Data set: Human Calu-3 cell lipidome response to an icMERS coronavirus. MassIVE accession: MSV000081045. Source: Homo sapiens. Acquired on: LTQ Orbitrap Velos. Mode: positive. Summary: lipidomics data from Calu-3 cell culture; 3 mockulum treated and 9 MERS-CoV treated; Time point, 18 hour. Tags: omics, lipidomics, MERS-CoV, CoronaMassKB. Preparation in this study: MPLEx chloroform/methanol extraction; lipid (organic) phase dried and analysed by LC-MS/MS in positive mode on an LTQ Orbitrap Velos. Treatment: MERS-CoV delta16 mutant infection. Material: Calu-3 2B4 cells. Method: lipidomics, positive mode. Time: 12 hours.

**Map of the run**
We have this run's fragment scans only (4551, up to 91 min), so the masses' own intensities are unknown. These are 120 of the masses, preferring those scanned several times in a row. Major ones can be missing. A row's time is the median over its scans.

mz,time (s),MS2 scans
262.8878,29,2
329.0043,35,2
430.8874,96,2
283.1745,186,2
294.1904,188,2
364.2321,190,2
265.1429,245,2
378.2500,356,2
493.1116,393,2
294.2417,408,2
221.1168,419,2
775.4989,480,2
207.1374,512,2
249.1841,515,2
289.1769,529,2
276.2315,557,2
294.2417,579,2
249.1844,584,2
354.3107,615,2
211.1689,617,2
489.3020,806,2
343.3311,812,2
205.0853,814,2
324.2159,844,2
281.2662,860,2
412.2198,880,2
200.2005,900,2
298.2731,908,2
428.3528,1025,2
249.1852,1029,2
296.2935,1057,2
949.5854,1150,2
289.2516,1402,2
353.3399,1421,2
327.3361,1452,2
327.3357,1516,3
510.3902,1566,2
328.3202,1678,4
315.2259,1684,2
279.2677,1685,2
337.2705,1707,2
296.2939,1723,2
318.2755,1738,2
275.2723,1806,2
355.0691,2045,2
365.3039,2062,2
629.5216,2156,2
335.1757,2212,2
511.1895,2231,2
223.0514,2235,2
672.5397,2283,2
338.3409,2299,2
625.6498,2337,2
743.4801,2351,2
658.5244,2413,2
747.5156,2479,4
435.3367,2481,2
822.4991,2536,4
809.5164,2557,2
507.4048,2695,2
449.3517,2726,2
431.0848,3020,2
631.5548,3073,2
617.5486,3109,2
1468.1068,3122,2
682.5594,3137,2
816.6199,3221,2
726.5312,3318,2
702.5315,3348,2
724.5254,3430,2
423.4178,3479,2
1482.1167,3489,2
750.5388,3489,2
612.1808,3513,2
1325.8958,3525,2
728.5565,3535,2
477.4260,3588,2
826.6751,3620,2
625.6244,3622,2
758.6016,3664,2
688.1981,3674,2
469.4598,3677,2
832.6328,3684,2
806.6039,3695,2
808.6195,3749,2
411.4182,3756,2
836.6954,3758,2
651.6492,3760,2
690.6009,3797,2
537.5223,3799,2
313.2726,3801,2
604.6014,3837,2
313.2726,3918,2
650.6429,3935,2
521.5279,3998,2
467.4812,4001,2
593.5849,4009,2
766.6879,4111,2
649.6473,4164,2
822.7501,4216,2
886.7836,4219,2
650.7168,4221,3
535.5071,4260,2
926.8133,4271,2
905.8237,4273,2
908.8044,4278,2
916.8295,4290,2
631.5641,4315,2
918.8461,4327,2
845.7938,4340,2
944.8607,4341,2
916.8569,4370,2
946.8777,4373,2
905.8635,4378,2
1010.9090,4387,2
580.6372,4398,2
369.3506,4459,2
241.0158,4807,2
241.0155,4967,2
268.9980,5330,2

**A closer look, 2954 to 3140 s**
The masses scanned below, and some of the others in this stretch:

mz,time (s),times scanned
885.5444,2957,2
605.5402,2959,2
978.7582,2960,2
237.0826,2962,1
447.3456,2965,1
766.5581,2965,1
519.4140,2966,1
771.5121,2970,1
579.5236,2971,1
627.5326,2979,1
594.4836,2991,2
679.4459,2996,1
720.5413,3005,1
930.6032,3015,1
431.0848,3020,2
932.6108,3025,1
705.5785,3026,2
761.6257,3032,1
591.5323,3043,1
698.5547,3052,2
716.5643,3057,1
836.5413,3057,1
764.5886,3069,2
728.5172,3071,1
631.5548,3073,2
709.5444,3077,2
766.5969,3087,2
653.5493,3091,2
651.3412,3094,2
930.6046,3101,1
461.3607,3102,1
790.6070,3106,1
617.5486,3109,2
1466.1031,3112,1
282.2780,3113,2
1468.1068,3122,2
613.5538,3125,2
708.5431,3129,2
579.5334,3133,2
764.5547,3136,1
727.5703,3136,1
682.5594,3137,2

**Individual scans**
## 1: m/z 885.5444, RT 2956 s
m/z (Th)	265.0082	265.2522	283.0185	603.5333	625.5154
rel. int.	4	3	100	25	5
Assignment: Ion C45H83NaO13P+, likely [M+Na]+ of C45H83O13P; structure open. Likely class: Glycerophospholipids.
Fragment ions: 283.0185 C6H13NaO9P+

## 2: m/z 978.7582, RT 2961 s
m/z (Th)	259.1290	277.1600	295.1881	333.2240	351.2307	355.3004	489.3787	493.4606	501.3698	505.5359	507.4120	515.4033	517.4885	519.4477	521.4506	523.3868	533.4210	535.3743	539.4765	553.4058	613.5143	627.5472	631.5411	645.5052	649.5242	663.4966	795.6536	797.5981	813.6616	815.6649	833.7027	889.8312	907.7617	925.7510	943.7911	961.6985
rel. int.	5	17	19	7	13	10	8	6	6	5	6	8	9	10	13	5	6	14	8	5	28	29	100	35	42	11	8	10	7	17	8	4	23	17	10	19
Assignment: Best ion formula, uncertain: C57H104NO11+. This scan alone may not settle the call.

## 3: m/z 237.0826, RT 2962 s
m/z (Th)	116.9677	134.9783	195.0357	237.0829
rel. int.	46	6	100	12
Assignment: Likely inorganic or metal-containing ion.

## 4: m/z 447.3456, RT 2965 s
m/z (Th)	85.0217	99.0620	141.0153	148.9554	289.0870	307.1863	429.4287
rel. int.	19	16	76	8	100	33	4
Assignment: Best ion formula, uncertain: C28H47O4+. Some main peaks are unassigned, so the spectrum may be mixed.

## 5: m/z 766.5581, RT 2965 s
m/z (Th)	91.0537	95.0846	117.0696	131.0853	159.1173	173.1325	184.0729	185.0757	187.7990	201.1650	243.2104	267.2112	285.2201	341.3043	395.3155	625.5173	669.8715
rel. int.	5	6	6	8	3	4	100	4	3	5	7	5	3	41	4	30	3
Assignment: Best ion formula, uncertain: C40H81NO10P+. This scan alone may not settle the call.
Fragment ions: 91.0537 C7H7+; 95.0846 C7H11+; 117.0696 C9H9+; 131.0853 C10H11+; 173.1325 C13H17+; 184.0729 C5H15NO4P+; 243.2104 C18H27+; 267.2112 C20H27+; 341.3043 C21H41O3+; 625.5173 C34H74O7P+

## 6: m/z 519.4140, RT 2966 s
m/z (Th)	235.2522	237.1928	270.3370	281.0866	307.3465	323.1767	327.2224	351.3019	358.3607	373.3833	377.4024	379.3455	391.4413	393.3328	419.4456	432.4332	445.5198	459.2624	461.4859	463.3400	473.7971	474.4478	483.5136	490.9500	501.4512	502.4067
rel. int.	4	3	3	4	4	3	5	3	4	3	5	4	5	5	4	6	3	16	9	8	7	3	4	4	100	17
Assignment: Best ion formula, uncertain: C31H55N2O4+. This scan alone may not settle the call.

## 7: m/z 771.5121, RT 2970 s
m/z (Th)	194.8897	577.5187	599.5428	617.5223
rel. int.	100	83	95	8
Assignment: Best ion formula, uncertain: C40H77NaO10P+. This scan alone may not settle the call.

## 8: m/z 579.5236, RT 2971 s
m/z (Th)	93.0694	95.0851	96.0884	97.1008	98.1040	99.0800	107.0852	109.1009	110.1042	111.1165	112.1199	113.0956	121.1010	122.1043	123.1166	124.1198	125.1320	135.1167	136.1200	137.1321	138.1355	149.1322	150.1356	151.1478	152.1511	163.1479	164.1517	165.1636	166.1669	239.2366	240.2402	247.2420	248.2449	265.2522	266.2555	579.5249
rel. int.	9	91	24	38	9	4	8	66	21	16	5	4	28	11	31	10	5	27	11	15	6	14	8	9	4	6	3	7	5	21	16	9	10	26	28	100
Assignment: By mass alone: 165.1636 C12H21+, 163.1479 C12H19+, 151.1478 C11H19+, 149.1322 C11H17+, 137.1321 C10H17+, 135.1167 C10H15+, 123.1166 C9H15+, 121.1010 C9H13+, 111.1165 C8H15+, 109.1009 C8H13+, 107.0852 C8H11+, 97.1008 C7H13+, 95.0851 C7H11+, 93.0694 C7H9+. Ranked ion formulas (unconfirmed): C39H67N2O+, score 0.09. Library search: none.

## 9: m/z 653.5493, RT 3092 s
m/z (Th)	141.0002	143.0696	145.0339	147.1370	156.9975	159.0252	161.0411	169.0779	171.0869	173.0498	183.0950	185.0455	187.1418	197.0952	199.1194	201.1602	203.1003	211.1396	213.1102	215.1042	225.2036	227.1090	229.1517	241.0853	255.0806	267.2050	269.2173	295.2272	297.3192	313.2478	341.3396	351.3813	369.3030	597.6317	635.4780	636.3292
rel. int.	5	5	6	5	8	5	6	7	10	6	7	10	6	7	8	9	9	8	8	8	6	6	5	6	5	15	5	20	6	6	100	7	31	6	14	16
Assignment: Composition C43H73O4+; not identified further. Likely class: Glycerolipids. This scan alone may not settle the call.
Fragment ions: 143.0696 C7H11O3+; 147.1370 C8H19O2+; 197.0952 C14H13O+; 241.0853 C15H13O3+; 295.2272 C18H31O3+; 341.3396 C22H45O2+

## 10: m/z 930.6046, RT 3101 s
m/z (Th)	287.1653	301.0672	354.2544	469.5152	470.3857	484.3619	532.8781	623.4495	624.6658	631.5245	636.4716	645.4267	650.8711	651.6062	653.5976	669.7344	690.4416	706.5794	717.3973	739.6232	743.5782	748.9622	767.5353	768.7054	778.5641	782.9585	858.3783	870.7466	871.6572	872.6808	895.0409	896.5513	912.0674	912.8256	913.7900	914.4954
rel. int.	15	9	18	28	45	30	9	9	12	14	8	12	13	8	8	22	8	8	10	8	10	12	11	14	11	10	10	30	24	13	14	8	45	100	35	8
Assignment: Best ion formula, uncertain: C49H89NO13P+. Some main peaks are unassigned, so the spectrum may be mixed.

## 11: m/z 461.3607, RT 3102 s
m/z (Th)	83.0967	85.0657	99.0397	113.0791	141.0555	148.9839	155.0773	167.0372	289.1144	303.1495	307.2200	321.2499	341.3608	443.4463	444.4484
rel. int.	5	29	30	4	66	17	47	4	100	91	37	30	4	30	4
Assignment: Composition C29H49O4+; not identified further. This scan alone may not settle the call. Some main peaks are unassigned, so the spectrum may be mixed.

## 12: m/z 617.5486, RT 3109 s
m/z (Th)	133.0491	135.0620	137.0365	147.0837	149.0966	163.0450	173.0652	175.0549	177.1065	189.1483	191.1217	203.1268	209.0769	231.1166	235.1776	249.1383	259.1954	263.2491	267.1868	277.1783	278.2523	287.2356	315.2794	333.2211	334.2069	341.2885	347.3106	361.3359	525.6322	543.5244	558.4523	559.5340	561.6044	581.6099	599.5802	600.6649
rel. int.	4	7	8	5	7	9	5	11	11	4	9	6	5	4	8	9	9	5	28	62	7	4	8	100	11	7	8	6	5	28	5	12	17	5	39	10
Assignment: Best ion formula, uncertain: C40H73O4+.

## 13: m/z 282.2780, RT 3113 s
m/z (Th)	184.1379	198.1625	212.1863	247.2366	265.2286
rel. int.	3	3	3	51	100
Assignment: Best ion formula, uncertain: C18H36NO+. Some main peaks are unassigned, so the spectrum may be mixed.

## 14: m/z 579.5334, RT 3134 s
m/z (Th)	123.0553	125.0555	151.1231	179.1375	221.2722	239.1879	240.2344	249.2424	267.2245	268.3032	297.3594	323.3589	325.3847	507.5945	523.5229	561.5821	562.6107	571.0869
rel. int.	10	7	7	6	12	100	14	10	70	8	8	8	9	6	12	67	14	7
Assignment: Composition C37H71O4+; not identified further. This scan alone may not settle the call.

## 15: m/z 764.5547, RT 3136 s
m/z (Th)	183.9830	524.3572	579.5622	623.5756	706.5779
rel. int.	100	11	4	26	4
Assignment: Best ion formula, uncertain: C44H79NO7P+. This scan alone may not settle the call. Some main peaks are unassigned, so the spectrum may be mixed.

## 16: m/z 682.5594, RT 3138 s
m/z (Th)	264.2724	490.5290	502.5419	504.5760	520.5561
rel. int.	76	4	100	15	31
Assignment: Likely inorganic or metal-containing ion.

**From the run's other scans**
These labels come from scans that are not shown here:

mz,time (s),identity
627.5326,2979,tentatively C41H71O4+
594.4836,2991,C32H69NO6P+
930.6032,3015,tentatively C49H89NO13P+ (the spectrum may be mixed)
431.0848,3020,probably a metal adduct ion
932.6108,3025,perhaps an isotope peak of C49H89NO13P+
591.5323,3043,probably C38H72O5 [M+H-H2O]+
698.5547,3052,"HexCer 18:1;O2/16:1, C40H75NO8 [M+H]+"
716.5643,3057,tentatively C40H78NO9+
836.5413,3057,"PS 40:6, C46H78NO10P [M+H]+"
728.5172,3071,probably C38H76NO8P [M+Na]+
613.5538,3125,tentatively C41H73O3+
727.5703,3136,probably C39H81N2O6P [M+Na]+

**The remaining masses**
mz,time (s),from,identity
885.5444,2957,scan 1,probably C45H83O13P [M+Na]+
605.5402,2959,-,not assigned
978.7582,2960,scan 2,tentatively C57H104NO11+
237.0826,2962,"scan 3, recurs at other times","probably an inorganic or metal-containing ion (perhaps background, or a peak's tail)"
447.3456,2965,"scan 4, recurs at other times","tentatively C28H47O4+ (the spectrum may be mixed) (perhaps background, or a peak's tail)"
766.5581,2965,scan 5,tentatively C40H81NO10P+
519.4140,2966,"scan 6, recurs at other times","tentatively C31H55N2O4+ (perhaps background, or a peak's tail)"
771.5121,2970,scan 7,tentatively C40H77NaO10P+
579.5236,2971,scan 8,not assigned
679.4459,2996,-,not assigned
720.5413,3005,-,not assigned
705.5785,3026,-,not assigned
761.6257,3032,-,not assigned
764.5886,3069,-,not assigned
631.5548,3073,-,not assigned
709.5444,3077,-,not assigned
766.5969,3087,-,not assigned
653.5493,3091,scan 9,probably C43H73O4+
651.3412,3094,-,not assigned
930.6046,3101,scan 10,tentatively C49H89NO13P+ (the spectrum may be mixed)
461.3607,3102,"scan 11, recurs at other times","probably C29H49O4+ (the spectrum may be mixed) (perhaps background, or a peak's tail)"
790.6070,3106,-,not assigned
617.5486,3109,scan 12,tentatively C40H73O4+
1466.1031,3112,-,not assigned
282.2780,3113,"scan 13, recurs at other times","tentatively C18H36NO+ (the spectrum may be mixed) (perhaps background, or a peak's tail)"
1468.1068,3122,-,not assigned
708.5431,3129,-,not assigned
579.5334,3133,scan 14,probably C37H71O4+
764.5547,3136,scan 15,tentatively C44H79NO7P+ (the spectrum may be mixed)
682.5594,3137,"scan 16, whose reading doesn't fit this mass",not assigned